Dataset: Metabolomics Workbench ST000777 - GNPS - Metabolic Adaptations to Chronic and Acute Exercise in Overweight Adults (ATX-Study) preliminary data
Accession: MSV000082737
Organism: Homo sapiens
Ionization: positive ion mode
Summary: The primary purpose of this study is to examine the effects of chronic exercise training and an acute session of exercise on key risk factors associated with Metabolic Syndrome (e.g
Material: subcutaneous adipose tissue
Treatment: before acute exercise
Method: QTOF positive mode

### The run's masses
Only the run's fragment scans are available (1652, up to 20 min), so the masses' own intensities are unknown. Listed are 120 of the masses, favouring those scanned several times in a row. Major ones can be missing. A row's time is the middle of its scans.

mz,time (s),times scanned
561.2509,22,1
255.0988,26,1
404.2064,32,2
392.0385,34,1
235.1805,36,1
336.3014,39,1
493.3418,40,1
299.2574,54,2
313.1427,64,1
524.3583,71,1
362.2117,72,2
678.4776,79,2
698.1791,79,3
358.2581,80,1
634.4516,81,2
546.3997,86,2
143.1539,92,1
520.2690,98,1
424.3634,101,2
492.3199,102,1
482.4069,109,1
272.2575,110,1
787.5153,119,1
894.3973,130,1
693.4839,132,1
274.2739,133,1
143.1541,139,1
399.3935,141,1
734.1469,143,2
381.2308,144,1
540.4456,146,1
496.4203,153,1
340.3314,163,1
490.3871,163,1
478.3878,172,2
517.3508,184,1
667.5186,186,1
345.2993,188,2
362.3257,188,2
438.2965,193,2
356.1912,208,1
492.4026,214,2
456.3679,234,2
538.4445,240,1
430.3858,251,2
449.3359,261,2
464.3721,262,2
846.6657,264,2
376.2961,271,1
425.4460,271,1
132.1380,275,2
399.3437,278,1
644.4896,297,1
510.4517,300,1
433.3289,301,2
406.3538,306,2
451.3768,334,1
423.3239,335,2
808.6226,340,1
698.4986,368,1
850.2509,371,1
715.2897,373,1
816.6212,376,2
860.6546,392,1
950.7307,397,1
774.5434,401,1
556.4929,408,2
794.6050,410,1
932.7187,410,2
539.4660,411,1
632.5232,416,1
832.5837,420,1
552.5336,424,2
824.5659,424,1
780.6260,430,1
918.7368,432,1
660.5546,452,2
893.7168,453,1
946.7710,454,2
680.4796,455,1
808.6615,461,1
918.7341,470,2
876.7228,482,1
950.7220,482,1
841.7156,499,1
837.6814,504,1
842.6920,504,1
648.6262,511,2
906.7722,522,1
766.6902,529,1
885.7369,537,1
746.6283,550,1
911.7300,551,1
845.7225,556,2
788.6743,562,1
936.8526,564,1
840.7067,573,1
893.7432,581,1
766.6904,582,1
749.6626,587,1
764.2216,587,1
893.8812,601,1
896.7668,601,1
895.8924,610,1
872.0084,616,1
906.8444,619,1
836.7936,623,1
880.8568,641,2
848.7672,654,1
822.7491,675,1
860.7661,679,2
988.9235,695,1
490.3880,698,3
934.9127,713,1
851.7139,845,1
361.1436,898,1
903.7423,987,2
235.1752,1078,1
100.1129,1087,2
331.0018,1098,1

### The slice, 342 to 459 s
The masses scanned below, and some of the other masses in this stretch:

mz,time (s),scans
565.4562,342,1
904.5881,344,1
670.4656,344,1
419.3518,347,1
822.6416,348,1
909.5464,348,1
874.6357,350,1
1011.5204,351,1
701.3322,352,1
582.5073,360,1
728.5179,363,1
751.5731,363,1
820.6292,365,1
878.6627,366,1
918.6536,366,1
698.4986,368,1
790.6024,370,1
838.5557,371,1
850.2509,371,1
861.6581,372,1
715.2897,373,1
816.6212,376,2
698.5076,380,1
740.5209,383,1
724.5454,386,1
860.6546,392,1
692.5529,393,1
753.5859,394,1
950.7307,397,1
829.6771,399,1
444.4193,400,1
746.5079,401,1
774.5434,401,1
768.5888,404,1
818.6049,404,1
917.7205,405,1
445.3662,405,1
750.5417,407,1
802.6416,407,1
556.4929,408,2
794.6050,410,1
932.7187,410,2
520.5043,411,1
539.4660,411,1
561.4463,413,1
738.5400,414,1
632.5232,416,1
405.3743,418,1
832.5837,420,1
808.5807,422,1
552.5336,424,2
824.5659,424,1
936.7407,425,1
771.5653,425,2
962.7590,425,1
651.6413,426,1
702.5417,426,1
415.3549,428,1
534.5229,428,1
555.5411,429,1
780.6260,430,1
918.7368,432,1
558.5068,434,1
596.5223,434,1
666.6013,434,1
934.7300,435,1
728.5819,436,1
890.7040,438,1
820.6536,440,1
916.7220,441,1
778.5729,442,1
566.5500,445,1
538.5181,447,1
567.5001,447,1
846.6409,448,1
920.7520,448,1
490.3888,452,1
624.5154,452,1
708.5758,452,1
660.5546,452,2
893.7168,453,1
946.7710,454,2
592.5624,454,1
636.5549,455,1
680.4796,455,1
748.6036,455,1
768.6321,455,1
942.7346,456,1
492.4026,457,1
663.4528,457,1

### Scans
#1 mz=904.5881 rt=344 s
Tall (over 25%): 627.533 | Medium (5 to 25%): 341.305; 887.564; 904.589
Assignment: Likely formula C47H83O13P ([M+NH4]+, ion C47H87NO13P+). Estimated probability 0.99. Likely class: Glycerophospholipids.
Annotated peaks:
- 904.589: C47H87NO13P+ precursor
- 887.564: C47H84O13P+ (NH3 lost)
- 627.533: C41H71O4+
- 341.305: C21H41O3+

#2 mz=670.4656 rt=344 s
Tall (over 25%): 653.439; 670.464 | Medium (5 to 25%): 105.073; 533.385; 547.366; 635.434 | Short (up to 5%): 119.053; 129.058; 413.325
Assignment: [M+NH4]+ of C40H60O7; a weak lead is CCCCCCCCCCCCCCCCCC(=O)OCC(O)C1OC(c2ccc(C)cc2)OC2COC(c3ccc(C)cc3)OC21 or something close to it. Estimated probability 0.59.
Annotated peaks:
- 670.464: C40H64NO7+ precursor
- 653.439: C40H61O7+ (NH3 lost)
- 635.434: C40H59O6+ (H2O + NH3 lost)
- 547.366: C32H51O7+
- 533.385: C32H53O6+
- 413.325: C24H45O5+

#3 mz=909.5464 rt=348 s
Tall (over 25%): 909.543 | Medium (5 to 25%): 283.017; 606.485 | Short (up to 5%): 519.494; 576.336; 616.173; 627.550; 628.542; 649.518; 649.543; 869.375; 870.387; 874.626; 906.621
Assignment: Appears at about the same time as scan 1, and the two masses fit one molecule, C47H83O13P, as [M+NH4]+ there and [M+Na]+ here. Probably PI 38:4, C47H83O13P, as [M+Na]+. Estimated probability 0.73.
Annotated peaks:
- 909.543: C47H83NaO13P+ precursor
- 519.494: C38H63+

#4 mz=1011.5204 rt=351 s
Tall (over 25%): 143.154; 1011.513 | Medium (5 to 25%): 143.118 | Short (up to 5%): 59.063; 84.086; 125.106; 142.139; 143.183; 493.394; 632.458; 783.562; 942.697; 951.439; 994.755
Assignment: Low-mass fragments fit 143.154 C8H19N2+, 143.118 C7H15N2O+.

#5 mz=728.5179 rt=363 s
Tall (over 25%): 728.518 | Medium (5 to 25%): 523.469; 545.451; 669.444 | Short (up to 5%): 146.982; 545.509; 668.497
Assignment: Likely formula C38H76NO8P ([M+Na]+, ion C38H76NNaO8P+). Estimated probability 0.75.
Annotated peaks:
- 728.518: C38H76NNaO8P+ precursor
- 669.444: C35H67NaO8P+ (C3H9N lost)
- 668.497: C36H72NNaO6P+ (C2H4O2 lost)
- 146.982: C2H5NaO4P+

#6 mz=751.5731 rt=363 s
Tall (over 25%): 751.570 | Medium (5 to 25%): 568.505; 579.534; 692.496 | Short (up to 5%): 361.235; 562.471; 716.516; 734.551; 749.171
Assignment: Probably SM 36:2;O2, C41H81N2O6P, as [M+Na]+. This scan alone may not settle the call. Estimated probability 0.72.
Annotated peaks:
- 751.570: C41H81N2NaO6P+ precursor
- 692.496: C38H72NNaO6P+ (C3H9N lost)

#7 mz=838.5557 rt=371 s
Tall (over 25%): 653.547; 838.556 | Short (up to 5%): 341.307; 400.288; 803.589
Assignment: Tentative composition C46H81NO10P+.

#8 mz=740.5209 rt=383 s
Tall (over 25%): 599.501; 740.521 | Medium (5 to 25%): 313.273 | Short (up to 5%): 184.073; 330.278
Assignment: The ion is C41H75NO8P+. Estimated probability 1.00.
Annotated peaks:
- 740.521: C41H75NO8P+ precursor
- 599.501: C39H67O4+
- 313.273: C19H37O3+

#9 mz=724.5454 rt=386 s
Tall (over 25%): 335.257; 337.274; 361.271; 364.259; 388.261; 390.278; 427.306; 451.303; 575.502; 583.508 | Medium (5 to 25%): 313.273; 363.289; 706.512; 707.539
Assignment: Ranked ion formulas (unconfirmed): C45H74NO6+ 0.08.

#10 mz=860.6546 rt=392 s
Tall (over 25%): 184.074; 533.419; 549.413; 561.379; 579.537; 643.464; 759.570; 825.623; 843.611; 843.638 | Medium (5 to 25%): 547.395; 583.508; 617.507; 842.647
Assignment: Mass differences fit H2O to 842.647, H2O + NH3 to 825.623.

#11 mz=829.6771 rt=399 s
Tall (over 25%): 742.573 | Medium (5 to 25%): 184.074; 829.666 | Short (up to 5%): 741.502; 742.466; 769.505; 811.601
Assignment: Tentative composition C47H94N2O7P+. Estimated probability 0.75.
Annotated peaks:
- 742.573: C42H81NO7P+ (C5H13N lost)
- 184.074: C5H15NO4P+

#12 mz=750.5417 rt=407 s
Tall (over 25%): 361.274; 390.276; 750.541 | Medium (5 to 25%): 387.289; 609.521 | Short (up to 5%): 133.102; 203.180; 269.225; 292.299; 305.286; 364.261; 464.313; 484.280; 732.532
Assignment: Likely formula C43H76NO7P ([M+H]+, ion C43H77NO7P+). Estimated probability 0.99. Likely class: Glycerophospholipids.
Annotated peaks:
- 750.541: C43H77NO7P+ precursor
- 732.532: C43H75NO6P+ (H2O lost)
- 484.280: C25H43NO6P+
- 390.276: C20H41NO4P+
- 387.289: C25H39O3+
- 361.274: C23H37O3+
- 292.299: C20H38N+
- 269.225: C20H29+
- 203.180: C15H23+

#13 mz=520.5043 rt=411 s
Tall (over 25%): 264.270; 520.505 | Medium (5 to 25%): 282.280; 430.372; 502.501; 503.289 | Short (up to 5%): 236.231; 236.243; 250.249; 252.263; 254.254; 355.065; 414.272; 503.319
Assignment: The ion is C34H66NO2+. Estimated probability 1.00. Likely class: Sphingolipids.
Annotated peaks:
- 520.505: C34H66NO2+ precursor
- 502.501: C34H64NO+ (H2O lost)
- 282.280: C18H36NO+
- 264.270: C18H34N+

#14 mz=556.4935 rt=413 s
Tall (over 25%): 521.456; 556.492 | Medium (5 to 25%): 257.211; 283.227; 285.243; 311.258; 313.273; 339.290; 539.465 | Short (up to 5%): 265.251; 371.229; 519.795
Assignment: Likely formula C33H62O5 ([M+NH4]+, ion C33H66NO5+). Estimated probability 0.99. Likely class: Glycerolipids.
Annotated peaks:
- 556.492: C33H66NO5+ precursor
- 539.465: C33H63O5+ (NH3 lost)
- 521.456: C33H61O4+ (H2O + NH3 lost)
- 339.290: C21H39O3+
- 313.273: C19H37O3+
- 311.258: C19H35O3+
- 285.243: C17H33O3+
- 283.227: C17H31O3+
- 257.211: C15H29O3+

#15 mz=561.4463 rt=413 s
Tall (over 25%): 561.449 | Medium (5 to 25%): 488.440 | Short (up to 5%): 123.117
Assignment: Tentative composition C33H62NaO5+.
Annotated peaks:
- 561.449: C33H62NaO5+ precursor
- 123.117: C9H15+

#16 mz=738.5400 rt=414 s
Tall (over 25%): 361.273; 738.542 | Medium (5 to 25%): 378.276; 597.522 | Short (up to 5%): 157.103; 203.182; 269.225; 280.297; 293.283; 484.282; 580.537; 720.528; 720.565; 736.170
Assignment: Likely formula C42H76NO7P ([M+H]+, ion C42H77NO7P+). Estimated probability 0.99. Likely class: Glycerophospholipids.
Annotated peaks:
- 738.542: C42H77NO7P+ precursor
- 597.522: C40H69O3+
- 484.282: C25H43NO6P+
- 378.276: C19H41NO4P+
- 361.273: C23H37O3+

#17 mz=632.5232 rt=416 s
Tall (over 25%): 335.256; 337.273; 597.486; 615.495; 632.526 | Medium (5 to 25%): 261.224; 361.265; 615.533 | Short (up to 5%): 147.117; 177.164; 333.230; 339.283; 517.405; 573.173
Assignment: Lipid: DG 18:2_18:3 (C39H66O5, [M+NH4]+).
Annotated peaks:
- 632.526: C39H70NO5+ precursor
- 615.495: C39H67O5+ (NH3 lost)
- 597.486: C39H65O4+ (H2O + NH3 lost)
- 337.273: C21H37O3+
- 335.256: C21H35O3+

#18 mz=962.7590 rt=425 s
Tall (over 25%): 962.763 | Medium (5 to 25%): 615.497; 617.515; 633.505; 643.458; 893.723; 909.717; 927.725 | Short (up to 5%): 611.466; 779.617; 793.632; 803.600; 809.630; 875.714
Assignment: Mass differences fit H2O + NH3 to 927.725.

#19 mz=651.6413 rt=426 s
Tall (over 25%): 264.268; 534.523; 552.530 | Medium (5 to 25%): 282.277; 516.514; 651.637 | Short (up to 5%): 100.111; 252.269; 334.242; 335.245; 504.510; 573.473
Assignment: Lipid Cer 41:2;O2 (C41H79NO3, [M+NH4]+); chains and positions are not fixed. Estimated probability 0.91.
Annotated peaks:
- 651.637: C41H83N2O3+ precursor
- 534.523: C35H68NO2+
- 282.277: C18H36NO+
- 264.268: C18H34N+

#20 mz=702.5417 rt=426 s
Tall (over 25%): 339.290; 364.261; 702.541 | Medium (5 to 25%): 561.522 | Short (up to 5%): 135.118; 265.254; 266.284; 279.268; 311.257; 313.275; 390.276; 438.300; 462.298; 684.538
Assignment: Likely formula C39H76NO7P ([M+H]+, ion C39H77NO7P+). Estimated probability 1.00. Likely class: Glycerophospholipids.
Annotated peaks:
- 702.541: C39H77NO7P+ precursor
- 561.522: C37H69O3+
- 462.298: C23H45NO6P+
- 339.290: C21H39O3+
- 313.275: C19H37O3+
- 279.268: C19H35O+
- 266.284: C18H36N+

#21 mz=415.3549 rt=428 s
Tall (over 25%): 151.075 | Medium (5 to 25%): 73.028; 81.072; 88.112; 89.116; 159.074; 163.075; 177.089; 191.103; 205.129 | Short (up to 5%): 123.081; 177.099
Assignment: Low-mass fragments fit 88.112 C5H14N+, 73.028 C3H5O2+.

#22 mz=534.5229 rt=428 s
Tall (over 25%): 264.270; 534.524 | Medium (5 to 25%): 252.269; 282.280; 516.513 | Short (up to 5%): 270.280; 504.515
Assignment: The ion is C35H68NO2+. Estimated probability 1.00. Likely class: Sphingolipids.
Annotated peaks:
- 534.524: C35H68NO2+ precursor
- 516.513: C35H66NO+ (H2O lost)
- 282.280: C18H36NO+
- 264.270: C18H34N+
- 252.269: C17H34N+

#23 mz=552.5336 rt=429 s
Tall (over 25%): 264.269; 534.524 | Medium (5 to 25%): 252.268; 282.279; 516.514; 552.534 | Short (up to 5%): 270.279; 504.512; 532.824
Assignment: Level 3: Cer 18:1;O2/17:0 | C35H69NO3 | [M+H]+. Double-bond positions are not determined.
Annotated peaks:
- 552.534: C35H70NO3+ precursor
- 534.524: C35H68NO2+ (H2O lost)
- 516.514: C35H66NO+ (2 H2O lost)
- 504.512: C34H66NO+ (CH4O2 lost)
- 282.279: C18H36NO+
- 264.269: C18H34N+
- 252.268: C17H34N+

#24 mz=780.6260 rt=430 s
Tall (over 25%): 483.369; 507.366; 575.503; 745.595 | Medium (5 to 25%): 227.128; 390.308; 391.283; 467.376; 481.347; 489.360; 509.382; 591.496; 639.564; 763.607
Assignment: Tentative composition C46H86NO8+.
Annotated peaks:
- 763.607: C46H83O8+ (NH3 lost)
- 745.595: C46H81O7+ (H2O + NH3 lost)
- 591.496: C37H67O5+
- 575.503: C37H67O4+
- 509.382: C30H53O6+
- 507.366: C30H51O6+
- 483.369: C28H51O6+
- 467.376: C28H51O5+
- 391.283: C24H39O4+
- 227.128: C12H19O4+

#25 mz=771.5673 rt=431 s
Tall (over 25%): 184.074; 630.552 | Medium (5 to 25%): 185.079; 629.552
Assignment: The ion is C43H81NO8P+. Estimated probability 0.94. Likely class: Glycerophospholipids. The selected precursor is its M+1 isotope peak.

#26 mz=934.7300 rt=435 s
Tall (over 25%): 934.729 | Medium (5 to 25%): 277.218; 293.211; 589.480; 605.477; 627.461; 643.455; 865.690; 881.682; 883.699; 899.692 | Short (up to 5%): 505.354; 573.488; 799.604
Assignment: Mass differences fit H2O + NH3 to 899.692.

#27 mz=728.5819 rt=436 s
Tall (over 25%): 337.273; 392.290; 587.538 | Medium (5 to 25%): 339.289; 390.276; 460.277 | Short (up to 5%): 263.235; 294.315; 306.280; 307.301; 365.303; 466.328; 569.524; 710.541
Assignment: Ranked ion formulas (unconfirmed): C45H78NO6+ 0.37.

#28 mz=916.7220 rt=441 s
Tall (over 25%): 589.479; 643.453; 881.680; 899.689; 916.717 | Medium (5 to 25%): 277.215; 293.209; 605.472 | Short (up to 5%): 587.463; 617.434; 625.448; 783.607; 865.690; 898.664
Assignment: Tentative composition C55H98NO9+.

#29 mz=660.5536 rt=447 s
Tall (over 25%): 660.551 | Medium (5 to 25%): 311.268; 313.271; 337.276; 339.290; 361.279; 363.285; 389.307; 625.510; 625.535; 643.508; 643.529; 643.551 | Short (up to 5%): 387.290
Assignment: The ion is C41H74NO5+.

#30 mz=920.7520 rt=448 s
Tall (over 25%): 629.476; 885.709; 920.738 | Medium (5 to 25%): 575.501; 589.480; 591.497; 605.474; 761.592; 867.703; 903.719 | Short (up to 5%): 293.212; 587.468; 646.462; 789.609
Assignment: Tentative composition C55H102NO9+.

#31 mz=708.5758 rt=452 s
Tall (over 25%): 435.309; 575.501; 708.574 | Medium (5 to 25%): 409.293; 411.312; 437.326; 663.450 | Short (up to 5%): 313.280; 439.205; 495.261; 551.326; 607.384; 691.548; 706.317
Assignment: Likely formula C42H74O7 ([M+NH4]+, ion C42H78NO7+). Estimated probability 0.96. Likely class: Glycerolipids.
Annotated peaks:
- 708.574: C42H78NO7+ precursor
- 575.501: C37H67O4+
- 437.326: C26H45O5+
- 435.309: C26H43O5+
- 411.312: C24H43O5+
- 409.293: C24H41O5+

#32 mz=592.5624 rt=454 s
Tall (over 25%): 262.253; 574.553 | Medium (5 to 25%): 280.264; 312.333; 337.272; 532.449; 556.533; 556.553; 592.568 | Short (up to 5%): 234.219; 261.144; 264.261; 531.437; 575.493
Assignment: Tentatively the lipid Cer 38:2;O2 (C38H73NO3, [M+H]+). Estimated probability 0.58.
Annotated peaks:
- 592.568: C38H74NO3+ precursor
- 574.553: C38H72NO2+ (H2O lost)
- 337.272: C21H37O3+
- 280.264: C18H34NO+
- 262.253: C18H32N+

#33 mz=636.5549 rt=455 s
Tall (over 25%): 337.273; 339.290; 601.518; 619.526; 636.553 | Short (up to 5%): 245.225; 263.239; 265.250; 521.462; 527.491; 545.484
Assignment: The fragments point to diacylglycerol: DG 18:1_18:2, C39H70O5, [M+NH4]+. Double-bond positions are not determined.
Annotated peaks:
- 636.553: C39H74NO5+ precursor
- 619.526: C39H71O5+ (NH3 lost)
- 601.518: C39H69O4+ (H2O + NH3 lost)
- 339.290: C21H39O3+
- 337.273: C21H37O3+

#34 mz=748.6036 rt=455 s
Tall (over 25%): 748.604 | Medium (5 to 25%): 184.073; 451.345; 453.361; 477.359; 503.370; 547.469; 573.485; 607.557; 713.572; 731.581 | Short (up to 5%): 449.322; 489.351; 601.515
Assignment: Mass differences fit NH3 to 731.581, H2O + NH3 to 713.572.

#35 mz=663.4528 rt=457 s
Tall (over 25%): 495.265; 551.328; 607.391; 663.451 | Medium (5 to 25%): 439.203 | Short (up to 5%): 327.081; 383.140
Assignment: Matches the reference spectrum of Tris(2,4-di-tert-butylphenyl)phosphate. Formula C42H63O4P, ion [M+H]+, structure C(C)(C)(C)c1cc(C(C)(C)C)ccc1OP(=O)(Oc1ccc(C(C)(C)C)cc1C(C)(C)C)Oc1ccc(C(C)(C)C)cc1C(C)(C)C. Compound class: Organic phosphoric acids and derivatives.
Annotated peaks:
- 663.451: C42H64O4P+ precursor
- 607.391: C38H56O4P+ (C4H8 lost)
- 551.328: C34H48O4P+
- 495.265: C30H40O4P+
- 439.203: C26H32O4P+
- 383.140: C22H24O4P+

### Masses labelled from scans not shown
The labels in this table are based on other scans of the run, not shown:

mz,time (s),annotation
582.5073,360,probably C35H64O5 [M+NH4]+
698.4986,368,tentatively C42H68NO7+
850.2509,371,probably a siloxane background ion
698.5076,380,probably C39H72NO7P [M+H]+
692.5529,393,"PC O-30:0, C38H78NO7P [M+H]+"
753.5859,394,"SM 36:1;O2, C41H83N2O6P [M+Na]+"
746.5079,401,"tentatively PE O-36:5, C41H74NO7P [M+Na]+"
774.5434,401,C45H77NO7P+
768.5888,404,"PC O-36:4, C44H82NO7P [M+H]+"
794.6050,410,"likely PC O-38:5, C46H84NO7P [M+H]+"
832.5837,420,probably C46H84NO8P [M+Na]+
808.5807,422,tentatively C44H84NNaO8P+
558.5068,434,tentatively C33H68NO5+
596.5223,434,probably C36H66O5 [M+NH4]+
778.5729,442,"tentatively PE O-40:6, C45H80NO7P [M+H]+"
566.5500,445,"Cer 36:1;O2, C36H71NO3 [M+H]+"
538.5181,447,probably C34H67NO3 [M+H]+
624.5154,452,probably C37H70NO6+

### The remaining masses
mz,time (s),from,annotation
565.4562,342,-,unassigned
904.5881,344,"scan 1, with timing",probably [M+NH4]+ of the molecule that gives 909.5464 (likely PI 38:4)
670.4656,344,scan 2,"tentatively CCCCCCCCCCCCCCCCCC(=O)OCC(O)C1OC(c2ccc(C)cc2)OC2COC(c3ccc(C)cc3)OC21 or an isomer, C40H60O7 [M+NH4]+, usually a lab contaminant"
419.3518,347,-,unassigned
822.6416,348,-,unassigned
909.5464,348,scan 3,"likely PI 38:4, C47H83O13P [M+Na]+"
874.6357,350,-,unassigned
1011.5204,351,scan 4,unassigned
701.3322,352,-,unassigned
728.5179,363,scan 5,probably C38H76NO8P [M+Na]+
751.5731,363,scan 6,"likely SM 36:2;O2, C41H81N2O6P [M+Na]+"
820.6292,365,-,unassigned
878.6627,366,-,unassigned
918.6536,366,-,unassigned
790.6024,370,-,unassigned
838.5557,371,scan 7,tentatively C46H81NO10P+
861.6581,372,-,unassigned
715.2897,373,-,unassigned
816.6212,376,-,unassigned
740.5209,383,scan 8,C41H75NO8P+
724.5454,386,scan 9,unassigned
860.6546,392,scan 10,unassigned
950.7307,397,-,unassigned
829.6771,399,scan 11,tentatively C47H94N2O7P+
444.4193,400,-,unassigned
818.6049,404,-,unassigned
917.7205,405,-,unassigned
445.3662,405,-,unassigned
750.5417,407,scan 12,probably C43H76NO7P [M+H]+
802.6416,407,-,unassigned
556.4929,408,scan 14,probably C33H62O5 [M+NH4]+
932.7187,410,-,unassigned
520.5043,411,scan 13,C34H66NO2+
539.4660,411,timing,probably [M+H]+ of the molecule that gives 556.4929 (C33H62O5)
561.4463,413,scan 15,tentatively C33H62NaO5+
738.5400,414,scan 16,probably C42H76NO7P [M+H]+
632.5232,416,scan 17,"DG 18:2_18:3, C39H66O5 [M+NH4]+"
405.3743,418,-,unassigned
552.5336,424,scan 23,"Cer 18:1;O2/17:0, C35H69NO3 [M+H]+"
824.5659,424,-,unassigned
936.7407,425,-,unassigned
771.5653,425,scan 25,perhaps an isotope peak of C43H81NO8P+
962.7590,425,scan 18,unassigned
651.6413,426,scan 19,"Cer 41:2;O2, C41H79NO3 [M+NH4]+"
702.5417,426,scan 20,probably C39H76NO7P [M+H]+
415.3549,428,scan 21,unassigned
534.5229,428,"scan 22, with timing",probably [M+H-H2O]+ of the molecule that gives 552.5336 (Cer 18:1;O2/17:0)
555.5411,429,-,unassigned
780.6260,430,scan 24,tentatively C46H86NO8+
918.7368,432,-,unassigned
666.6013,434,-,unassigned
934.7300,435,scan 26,unassigned
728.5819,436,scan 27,unassigned
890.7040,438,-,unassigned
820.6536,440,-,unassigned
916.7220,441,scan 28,tentatively C55H98NO9+
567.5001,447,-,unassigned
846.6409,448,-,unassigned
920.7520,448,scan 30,tentatively C55H102NO9+
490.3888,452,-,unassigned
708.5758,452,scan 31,probably C42H74O7 [M+NH4]+
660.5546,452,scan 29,probably C41H74NO5+
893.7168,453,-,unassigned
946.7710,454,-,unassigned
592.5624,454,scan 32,"tentatively Cer 38:2;O2, C38H73NO3 [M+H]+"
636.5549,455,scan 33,"DG 18:1_18:2, C39H70O5 [M+NH4]+"
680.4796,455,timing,"probably [M+NH4]+ of the molecule that gives 663.4528 (putatively Tris(2,4-di-tert-butylphenyl)phosphate), usually a lab contaminant"
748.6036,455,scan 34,unassigned
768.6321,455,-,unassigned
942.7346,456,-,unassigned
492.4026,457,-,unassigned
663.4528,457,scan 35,"putatively Tris(2,4-di-tert-butylphenyl)phosphate, C42H63O4P [M+H]+, usually a lab contaminant"

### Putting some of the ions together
- At 348 s, 2 masses probably come from one molecule, likely PI 38:4 (C47H83O13P): 909.5464 [M+Na]+ and 904.5881 [M+NH4]+.
- At 408 s, 2 masses probably come from one molecule, C33H62O5: 556.4929 [M+NH4]+ and 539.4660 [M+H]+.
- At 424 s, 2 masses probably come from one molecule, Cer 18:1;O2/17:0 (C35H69NO3): 552.5336 [M+H]+ and 534.5229 [M+H-H2O]+.
- At 457 s, 2 masses probably come from one molecule, putatively Tris(2,4-di-tert-butylphenyl)phosphate (C42H63O4P), usually a lab contaminant: 663.4528 [M+H]+ and 680.4796 [M+NH4]+.